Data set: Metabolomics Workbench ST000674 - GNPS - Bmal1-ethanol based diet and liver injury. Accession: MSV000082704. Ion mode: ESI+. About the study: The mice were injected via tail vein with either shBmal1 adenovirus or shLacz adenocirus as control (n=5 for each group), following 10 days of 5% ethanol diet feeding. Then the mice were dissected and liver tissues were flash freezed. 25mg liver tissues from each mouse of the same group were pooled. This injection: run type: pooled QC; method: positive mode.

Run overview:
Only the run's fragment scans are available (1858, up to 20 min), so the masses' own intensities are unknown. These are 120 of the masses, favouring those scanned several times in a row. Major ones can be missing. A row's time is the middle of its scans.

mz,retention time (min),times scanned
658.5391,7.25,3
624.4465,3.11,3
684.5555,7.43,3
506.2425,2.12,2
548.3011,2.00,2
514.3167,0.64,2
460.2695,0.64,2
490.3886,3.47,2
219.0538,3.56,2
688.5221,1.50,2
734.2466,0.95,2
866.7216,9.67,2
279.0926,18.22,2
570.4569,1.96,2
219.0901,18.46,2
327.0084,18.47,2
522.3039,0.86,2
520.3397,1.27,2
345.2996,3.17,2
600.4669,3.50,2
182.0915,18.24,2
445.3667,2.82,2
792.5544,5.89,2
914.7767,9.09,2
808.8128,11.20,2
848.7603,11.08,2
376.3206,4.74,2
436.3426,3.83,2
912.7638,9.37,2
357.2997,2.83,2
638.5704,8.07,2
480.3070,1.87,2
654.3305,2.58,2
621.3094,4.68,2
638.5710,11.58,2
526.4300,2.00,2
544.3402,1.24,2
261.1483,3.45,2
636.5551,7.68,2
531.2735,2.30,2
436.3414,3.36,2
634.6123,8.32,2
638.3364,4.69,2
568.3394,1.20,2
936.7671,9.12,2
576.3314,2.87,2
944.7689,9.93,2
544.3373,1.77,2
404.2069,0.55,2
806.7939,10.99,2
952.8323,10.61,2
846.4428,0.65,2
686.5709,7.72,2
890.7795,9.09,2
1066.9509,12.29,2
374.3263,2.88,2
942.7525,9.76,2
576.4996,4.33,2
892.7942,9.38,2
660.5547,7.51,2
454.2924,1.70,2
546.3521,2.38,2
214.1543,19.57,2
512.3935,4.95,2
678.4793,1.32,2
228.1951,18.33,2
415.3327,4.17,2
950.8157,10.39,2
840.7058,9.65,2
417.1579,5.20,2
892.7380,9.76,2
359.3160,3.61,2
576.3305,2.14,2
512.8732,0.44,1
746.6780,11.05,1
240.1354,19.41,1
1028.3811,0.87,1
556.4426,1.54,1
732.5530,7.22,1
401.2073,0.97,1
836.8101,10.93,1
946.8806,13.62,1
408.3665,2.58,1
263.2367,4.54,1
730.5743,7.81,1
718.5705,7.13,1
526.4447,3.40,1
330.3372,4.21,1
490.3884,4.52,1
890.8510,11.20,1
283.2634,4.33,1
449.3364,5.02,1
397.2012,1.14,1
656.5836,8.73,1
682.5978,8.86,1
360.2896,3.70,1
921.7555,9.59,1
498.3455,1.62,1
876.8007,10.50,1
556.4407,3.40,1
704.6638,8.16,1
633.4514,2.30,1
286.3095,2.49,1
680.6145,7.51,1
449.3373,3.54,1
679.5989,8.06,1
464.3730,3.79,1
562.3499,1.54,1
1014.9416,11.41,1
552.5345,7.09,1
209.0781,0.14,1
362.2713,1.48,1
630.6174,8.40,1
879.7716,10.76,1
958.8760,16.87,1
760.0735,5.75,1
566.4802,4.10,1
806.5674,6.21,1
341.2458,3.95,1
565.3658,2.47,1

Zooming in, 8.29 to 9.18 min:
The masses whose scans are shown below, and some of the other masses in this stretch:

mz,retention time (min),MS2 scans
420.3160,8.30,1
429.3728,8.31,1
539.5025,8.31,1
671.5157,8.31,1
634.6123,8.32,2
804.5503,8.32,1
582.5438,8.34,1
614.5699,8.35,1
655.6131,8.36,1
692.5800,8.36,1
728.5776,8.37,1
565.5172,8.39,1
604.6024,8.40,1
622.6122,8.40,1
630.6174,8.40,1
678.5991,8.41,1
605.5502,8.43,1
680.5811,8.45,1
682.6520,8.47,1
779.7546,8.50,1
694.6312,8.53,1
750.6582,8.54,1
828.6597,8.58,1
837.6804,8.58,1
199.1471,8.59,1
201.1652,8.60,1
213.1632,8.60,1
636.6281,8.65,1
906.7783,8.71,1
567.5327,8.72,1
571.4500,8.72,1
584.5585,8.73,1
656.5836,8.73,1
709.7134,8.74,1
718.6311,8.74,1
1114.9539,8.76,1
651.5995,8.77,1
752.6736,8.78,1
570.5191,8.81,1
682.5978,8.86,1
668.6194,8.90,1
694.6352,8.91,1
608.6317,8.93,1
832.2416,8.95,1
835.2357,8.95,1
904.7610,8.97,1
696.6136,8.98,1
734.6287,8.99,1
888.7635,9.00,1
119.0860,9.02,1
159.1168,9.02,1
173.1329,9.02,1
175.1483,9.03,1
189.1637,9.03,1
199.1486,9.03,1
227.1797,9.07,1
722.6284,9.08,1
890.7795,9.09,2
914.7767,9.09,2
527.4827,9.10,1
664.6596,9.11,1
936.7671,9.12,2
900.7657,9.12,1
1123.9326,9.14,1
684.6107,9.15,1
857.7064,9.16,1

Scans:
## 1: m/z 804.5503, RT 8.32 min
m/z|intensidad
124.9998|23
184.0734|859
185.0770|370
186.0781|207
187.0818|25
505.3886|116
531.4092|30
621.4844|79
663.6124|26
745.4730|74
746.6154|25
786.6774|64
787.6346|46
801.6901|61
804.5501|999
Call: Best ion formula, uncertain: C44H80NNaO8P+. Estimated probability 0.73. Likely class: Glycerophospholipids.

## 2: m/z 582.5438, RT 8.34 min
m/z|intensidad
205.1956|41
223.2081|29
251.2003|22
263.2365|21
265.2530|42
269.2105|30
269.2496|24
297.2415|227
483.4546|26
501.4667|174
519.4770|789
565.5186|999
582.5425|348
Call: [M+NH4]+ of C36H68O4; a weak lead is 18-octadecanoyloxyoctadec-9-enoic acid, CCCCCCCCCCCCCCCCCC(=O)OCCCCCCCCC=CCCCCCCCC(=O)O or something close to it. Estimated probability 0.50. Likely class: Fatty Acyls.
Annotated peaks: 205.1956 C15H25+ | 265.2530 C18H33O+ | 297.2415 C18H33O3+ | 501.4667 C34H61O2+ | 519.4770 C34H63O3+ | 565.5186 C36H69O4+ | 582.5425 precursor

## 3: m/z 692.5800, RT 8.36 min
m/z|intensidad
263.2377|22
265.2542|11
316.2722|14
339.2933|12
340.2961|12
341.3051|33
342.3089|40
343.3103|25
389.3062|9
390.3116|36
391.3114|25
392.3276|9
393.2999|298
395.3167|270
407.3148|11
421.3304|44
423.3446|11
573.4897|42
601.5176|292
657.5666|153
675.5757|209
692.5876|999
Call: Likely formula C42H74O6 ([M+NH4]+, ion C42H78NO6+). Estimated probability 0.89. Likely class: Glycerolipids.
Annotated peaks: 263.2377 C18H31O+ | 341.3051 C21H41O3+ | 393.2999 C24H41O4+ | 395.3167 C24H43O4+ | 421.3304 C26H45O4+ | 573.4897 C37H65O4+ | 601.5176 C39H69O4+ | 692.5876 precursor

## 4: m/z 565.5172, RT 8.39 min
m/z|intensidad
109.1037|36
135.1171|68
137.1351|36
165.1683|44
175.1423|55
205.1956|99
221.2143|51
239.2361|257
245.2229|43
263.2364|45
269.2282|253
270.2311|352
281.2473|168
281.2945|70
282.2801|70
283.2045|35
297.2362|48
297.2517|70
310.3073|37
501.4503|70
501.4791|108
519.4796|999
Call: Appears at about the same time as scan 2, and together they fit one molecule, C36H68O4, as [M+NH4]+ there and [M+H]+ here. That would make the ion C36H69O4+.
Annotated peaks: 135.1171 C10H15+ | 205.1956 C15H25+ | 263.2364 C18H31O+ | 269.2282 C20H29+ | 281.2473 C18H33O2+ | 519.4796 C34H63O3+

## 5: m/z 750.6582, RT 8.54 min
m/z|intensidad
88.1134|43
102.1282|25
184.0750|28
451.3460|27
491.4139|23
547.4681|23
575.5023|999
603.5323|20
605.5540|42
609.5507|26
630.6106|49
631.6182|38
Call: Best ion formula, uncertain: C46H88NO6+.
Annotated peaks: 575.5023 C37H67O4+ | 605.5540 C39H73O4+

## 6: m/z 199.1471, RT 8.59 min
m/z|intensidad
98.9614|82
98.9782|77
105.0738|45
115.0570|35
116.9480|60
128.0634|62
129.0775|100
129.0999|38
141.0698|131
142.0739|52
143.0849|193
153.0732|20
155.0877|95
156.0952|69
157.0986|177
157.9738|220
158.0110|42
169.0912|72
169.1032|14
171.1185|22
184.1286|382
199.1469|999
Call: Neutral losses: C4H8 to 143.0849. By mass alone: 141.0698 C11H9+.

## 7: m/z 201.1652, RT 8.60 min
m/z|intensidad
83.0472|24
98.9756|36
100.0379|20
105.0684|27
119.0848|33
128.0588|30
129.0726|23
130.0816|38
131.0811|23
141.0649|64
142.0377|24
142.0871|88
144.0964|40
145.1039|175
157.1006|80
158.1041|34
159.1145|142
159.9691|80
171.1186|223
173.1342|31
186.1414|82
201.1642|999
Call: Neutral losses: C2H4 to 173.1342, C4H8 to 145.1039.

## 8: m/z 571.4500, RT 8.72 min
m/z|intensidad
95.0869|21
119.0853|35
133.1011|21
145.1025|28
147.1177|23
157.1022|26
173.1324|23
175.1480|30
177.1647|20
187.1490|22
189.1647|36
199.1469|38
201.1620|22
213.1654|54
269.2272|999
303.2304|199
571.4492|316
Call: [M+Na]+ of C38H60O2; probably VAE 18:2, CCCCCC=CCC=CCCCCCCCC(=O)OCC=C(C)C=CC=C(C)C=CC1=C(C)CCCC1(C)C or a near isomer. Estimated probability 0.76. Likely class: Fatty Acyls.
Annotated peaks: 269.2272 C20H29+ | 303.2304 C18H32NaO2+ | 571.4492 precursor

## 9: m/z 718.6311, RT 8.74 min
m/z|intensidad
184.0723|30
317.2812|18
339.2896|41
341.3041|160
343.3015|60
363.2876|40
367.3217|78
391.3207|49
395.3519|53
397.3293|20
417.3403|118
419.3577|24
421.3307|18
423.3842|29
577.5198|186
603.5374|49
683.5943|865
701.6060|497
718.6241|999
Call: Neutral losses: NH3 to 701.6060, H2O + NH3 to 683.5943. Ranked ion formulas (unconfirmed): C43H85NNaO5+, score 0.12.

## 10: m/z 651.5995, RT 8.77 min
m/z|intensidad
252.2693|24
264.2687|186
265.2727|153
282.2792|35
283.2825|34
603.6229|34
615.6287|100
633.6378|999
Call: Best ion formula, uncertain: C40H79N2O4+. Another ion of the same compound would help confirm this. Some main peaks are unassigned, so the spectrum may be mixed.

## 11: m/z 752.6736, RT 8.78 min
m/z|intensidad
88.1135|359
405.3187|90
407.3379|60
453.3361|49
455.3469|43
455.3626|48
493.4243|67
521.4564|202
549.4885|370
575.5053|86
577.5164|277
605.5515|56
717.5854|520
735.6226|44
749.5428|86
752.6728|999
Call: Best ion formula, uncertain: C46H90NO6+.

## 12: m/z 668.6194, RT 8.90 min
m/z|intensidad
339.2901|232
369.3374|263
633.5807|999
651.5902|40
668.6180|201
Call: DG 18:1_20:0, C41H78O5, [M+NH4]+; diacylglycerol by its class-specific fragments. Double-bond positions are not determined.
Annotated peaks: 339.2901 C21H39O3+ | 369.3374 C23H45O3+ | 633.5807 C41H77O4+ | 668.6180 precursor

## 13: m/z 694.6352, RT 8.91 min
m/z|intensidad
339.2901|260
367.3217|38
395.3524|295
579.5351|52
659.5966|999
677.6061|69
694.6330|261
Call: DG 18:1_22:1, C43H80O5, [M+NH4]+; diacylglycerol by its class-specific fragments. Double-bond positions are not determined.
Annotated peaks: 339.2901 C21H39O3+ | 395.3524 C25H47O3+ | 579.5351 C37H71O4+ | 659.5966 C43H79O4+ | 677.6061 C43H81O5+ | 694.6330 precursor

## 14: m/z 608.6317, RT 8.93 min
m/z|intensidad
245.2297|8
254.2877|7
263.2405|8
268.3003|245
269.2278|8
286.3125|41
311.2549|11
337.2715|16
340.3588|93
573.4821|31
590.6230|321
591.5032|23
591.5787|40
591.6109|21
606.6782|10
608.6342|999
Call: Likely formula C40H81NO2 ([M+H]+, ion C40H82NO2+). Estimated probability 0.98. Likely class: Fatty Acyls.
Annotated peaks: 268.3003 C18H38N+ | 286.3125 C18H40NO+ | 340.3588 C22H46NO+ | 590.6230 C40H80NO+ | 591.6109 C40H79O2+ | 608.6342 precursor

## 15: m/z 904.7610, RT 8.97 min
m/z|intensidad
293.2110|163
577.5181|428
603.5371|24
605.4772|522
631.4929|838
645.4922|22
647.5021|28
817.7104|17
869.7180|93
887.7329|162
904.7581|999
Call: Tentative: TG 52:4;O2 (C55H98O8, [M+NH4]+). Class: triacylglycerol.
Annotated peaks: 293.2110 C18H29O3+ | 577.5181 C37H69O4+ | 605.4772 C37H65O6+ | 631.4929 C39H67O6+ | 887.7329 C55H99O8+ | 904.7581 precursor

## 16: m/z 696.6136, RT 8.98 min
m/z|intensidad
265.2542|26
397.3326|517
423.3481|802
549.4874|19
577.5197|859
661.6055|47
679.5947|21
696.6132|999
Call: Likely formula C42H78O6 ([M+NH4]+, ion C42H82NO6+). Estimated probability 0.98. Likely class: Glycerolipids.
Annotated peaks: 397.3326 C24H45O4+ | 423.3481 C26H47O4+ | 577.5197 C37H69O4+ | 696.6132 precursor

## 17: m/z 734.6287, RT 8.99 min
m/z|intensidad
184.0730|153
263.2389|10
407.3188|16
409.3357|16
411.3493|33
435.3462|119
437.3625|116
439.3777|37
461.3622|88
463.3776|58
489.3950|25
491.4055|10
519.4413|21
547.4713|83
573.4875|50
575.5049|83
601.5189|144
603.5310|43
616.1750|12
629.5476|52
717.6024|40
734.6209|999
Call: Level 3: TG 42:3 | C45H80O6 | [M+NH4]+. Only the total of carbons and double bonds is known.
Annotated peaks: 411.3493 C25H47O4+ | 435.3462 C27H47O4+ | 437.3625 C27H49O4+ | 439.3777 C27H51O4+ | 461.3622 C29H49O4+ | 463.3776 C29H51O4+ | 489.3950 C31H53O4+ | 519.4413 C33H59O4+ | 547.4713 C35H63O4+ | 573.4875 C37H65O4+ | 575.5049 C37H67O4+ | 601.5189 C39H69O4+ | 717.6024 C45H81O6+

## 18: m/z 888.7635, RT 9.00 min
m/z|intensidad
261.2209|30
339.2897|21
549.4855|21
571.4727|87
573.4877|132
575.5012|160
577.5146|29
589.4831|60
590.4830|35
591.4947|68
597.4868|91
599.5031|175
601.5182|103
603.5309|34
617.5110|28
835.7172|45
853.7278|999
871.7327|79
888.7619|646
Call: Likely formula C55H98O7 ([M+NH4]+, ion C55H102NO7+). Estimated probability 0.99. Likely class: Glycerolipids.
Annotated peaks: 571.4727 C37H63O4+ | 573.4877 C37H65O4+ | 589.4831 C37H65O5+ | 599.5031 C39H67O4+ | 601.5182 C39H69O4+ | 835.7172 C55H95O5+ | 853.7278 C55H97O6+ | 888.7619 precursor

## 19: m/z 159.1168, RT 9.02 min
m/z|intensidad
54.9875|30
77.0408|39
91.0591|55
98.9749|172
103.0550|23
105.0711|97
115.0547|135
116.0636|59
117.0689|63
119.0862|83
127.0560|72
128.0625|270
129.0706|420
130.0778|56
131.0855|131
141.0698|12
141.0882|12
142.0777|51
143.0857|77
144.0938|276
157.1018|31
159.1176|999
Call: Composition C12H15+; not identified further. Estimated probability 1.00.
Annotated peaks: 103.0550 C8H7+ | 105.0711 C8H9+ | 115.0547 C9H7+ | 119.0862 C9H11+ | 129.0706 C10H9+ | 130.0778 C10H10+• | 131.0855 C10H11+ | 143.0857 C11H11+ | 144.0938 C11H12+• | 159.1176 precursor

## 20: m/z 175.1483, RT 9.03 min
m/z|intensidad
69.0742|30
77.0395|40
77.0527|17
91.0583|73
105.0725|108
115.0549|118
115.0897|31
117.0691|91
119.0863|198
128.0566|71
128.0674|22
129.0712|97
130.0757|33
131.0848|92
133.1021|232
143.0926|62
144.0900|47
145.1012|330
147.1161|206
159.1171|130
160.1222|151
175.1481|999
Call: Best ion formula, uncertain: C13H19+. This spectrum alone may not be enough to confirm it.

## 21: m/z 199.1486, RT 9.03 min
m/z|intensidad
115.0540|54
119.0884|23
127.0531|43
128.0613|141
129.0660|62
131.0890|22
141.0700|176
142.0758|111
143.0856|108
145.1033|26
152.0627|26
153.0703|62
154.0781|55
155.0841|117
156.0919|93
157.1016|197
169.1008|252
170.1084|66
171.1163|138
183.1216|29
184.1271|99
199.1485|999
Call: Composition C15H19+; not identified further. This scan alone may not settle the call. Estimated probability 0.95.
Annotated peaks: 115.0540 C9H7+ | 141.0700 C11H9+ | 143.0856 C11H11+ | 157.1016 C12H13+ | 169.1008 C13H13+ | 170.1084 C13H14+• | 171.1163 C13H15+ | 199.1485 precursor

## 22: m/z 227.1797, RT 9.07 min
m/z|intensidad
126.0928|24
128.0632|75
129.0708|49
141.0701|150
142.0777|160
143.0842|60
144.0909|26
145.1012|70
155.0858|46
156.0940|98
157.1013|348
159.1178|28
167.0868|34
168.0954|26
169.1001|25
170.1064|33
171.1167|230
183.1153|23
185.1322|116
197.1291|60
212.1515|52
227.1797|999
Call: Composition C17H23+; not identified further. Estimated probability 0.99.
Annotated peaks: 128.0632 C10H8+• | 129.0708 C10H9+ | 141.0701 C11H9+ | 142.0777 C11H10+• | 145.1012 C11H13+ | 155.0858 C12H11+ | 156.0940 C12H12+• | 157.1013 C12H13+ | 159.1178 C12H15+ | 171.1167 C13H15+ | 185.1322 C14H17+ | 227.1797 precursor
Candidates for C17H24O [M+H-H2O]+, with the chance of each: 1,1,4a,6-tetramethyl-3,4,9,9a-tetrahydro-2H-fluoren-9-ol, Cc1ccc2c(c1)C1(C)CCCC(C)(C)C1C2O, p=0.15 | CC1(C)CCC(C)(C)c2cc3c(cc21)CCC3O, p=0.13 | CC(=O)c1cc2c(cc1C)C(C)(C)CCC2(C)C, p=0.05 | 2,5,5,7,7-pentamethyl-1,2,3,6-tetrahydro-s-indacen-1-ol, CC1Cc2cc3c(cc2C1O)C(C)(C)CC3(C)C, p=0.05 | something else, p=0.62

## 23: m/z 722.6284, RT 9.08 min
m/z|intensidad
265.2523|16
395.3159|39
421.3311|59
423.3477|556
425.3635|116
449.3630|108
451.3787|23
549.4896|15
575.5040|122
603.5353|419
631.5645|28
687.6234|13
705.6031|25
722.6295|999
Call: Level 3: TG 41:2 | C44H80O6 | [M+NH4]+. Only the total of carbons and double bonds is known.
Annotated peaks: 395.3159 C24H43O4+ | 421.3311 C26H45O4+ | 423.3477 C26H47O4+ | 425.3635 C26H49O4+ | 449.3630 C28H49O4+ | 451.3787 C28H51O4+ | 575.5040 C37H67O4+ | 603.5353 C39H71O4+ | 631.5645 C41H75O4+ | 705.6031 C44H81O6+ | 722.6295 precursor

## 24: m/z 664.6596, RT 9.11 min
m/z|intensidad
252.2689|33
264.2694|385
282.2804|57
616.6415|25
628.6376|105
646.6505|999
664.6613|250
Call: Level 3: Cer 18:1;O2/25:0 | C43H85NO3 | [M+H]+.
Annotated peaks: 264.2694 C18H34N+ | 282.2804 C18H36NO+ | 628.6376 C43H82NO+ | 646.6505 C43H84NO2+ | 664.6613 precursor

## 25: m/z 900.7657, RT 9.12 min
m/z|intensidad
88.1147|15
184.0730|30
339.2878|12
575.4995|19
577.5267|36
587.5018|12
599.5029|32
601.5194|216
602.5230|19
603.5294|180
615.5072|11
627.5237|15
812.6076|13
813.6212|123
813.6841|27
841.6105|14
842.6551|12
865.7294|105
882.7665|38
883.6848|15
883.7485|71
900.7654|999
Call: Best ion formula, uncertain: C56H102NO7+.

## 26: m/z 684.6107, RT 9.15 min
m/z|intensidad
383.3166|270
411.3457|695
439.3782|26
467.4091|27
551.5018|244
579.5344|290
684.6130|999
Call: Lipid: TG 38:0 (C41H78O6, [M+NH4]+). Only the total of carbons and double bonds is known.
Annotated peaks: 383.3166 C23H43O4+ | 411.3457 C25H47O4+ | 551.5018 C35H67O4+ | 579.5344 C37H71O4+ | 684.6130 precursor

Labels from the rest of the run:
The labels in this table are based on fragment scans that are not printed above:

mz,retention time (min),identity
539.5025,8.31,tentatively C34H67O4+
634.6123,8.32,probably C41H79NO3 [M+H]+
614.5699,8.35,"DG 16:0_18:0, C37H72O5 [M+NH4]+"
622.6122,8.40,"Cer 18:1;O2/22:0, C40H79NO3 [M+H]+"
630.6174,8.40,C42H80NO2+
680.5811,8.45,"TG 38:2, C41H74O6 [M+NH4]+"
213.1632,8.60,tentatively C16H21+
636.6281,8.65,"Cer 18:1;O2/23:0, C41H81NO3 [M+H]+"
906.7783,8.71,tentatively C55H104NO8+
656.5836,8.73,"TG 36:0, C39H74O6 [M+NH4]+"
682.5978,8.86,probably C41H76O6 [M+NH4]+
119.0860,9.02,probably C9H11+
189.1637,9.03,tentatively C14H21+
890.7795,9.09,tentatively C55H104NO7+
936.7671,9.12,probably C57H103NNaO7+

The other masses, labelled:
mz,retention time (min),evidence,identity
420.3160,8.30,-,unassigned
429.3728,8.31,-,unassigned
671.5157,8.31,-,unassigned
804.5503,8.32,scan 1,tentatively C44H80NNaO8P+
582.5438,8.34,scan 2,"tentatively 18-octadecanoyloxyoctadec-9-enoic acid or an isomer, C36H68O4 [M+NH4]+"
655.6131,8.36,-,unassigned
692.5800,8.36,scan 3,probably C42H74O6 [M+NH4]+
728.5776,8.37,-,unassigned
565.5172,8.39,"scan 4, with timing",probably [M+H]+ of the molecule that gives 582.5438 (tentatively 18-octadecanoyloxyoctadec-9-enoic acid or an isomer)
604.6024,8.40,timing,probably [M+H-H2O]+ of the molecule that gives 622.6122 (Cer 18:1;O2/22:0)
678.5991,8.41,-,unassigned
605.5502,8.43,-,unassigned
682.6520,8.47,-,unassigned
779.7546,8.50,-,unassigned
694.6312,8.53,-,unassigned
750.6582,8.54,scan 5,tentatively C46H88NO6+
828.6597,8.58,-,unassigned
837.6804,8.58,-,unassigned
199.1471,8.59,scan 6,unassigned
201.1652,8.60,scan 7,unassigned
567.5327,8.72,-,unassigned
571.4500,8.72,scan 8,"likely VAE 18:2 or an isomer, C38H60O2 [M+Na]+"
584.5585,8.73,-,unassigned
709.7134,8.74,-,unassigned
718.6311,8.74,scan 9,unassigned
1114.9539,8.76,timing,probably [2M+NH4]+ of the molecule that gives 571.4500 (likely VAE 18:2 or an isomer)
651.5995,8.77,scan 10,tentatively C40H79N2O4+ (the spectrum may be mixed)
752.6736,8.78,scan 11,tentatively C46H90NO6+
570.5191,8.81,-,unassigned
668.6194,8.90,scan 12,"DG 18:1_20:0, C41H78O5 [M+NH4]+"
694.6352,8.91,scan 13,"DG 18:1_22:1, C43H80O5 [M+NH4]+"
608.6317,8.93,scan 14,probably C40H81NO2 [M+H]+
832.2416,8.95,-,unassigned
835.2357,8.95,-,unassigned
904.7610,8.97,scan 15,"tentatively TG 52:4;O2 or an isomer, C55H98O8 [M+NH4]+"
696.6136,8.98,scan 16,probably C42H78O6 [M+NH4]+
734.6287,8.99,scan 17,"TG 42:3, C45H80O6 [M+NH4]+"
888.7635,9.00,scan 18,probably C55H98O7 [M+NH4]+
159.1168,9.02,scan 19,C12H15+
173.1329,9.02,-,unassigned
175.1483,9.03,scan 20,tentatively C13H19+
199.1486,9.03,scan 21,probably C15H19+
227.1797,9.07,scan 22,C17H23+
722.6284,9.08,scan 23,"TG 41:2, C44H80O6 [M+NH4]+"
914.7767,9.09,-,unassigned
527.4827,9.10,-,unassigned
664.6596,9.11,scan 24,"Cer 18:1;O2/25:0, C43H85NO3 [M+H]+"
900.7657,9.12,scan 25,tentatively C56H102NO7+
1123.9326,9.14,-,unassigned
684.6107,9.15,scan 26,"TG 38:0, C41H78O6 [M+NH4]+"
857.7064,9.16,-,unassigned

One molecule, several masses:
- At 8.34 min, 2 masses probably come from one molecule, tentatively 18-octadecanoyloxyoctadec-9-enoic acid or an isomer (C36H68O4): 582.5438 [M+NH4]+ and 565.5172 [M+H]+.
- At 8.40 min, 2 masses probably come from one molecule, Cer 18:1;O2/22:0 (C40H79NO3): 622.6122 [M+H]+ and 604.6024 [M+H-H2O]+.
- At 8.72 min, 2 masses probably come from one molecule, likely VAE 18:2 or an isomer (C38H60O2): 571.4500 [M+Na]+ and 1114.9539 [2M+NH4]+.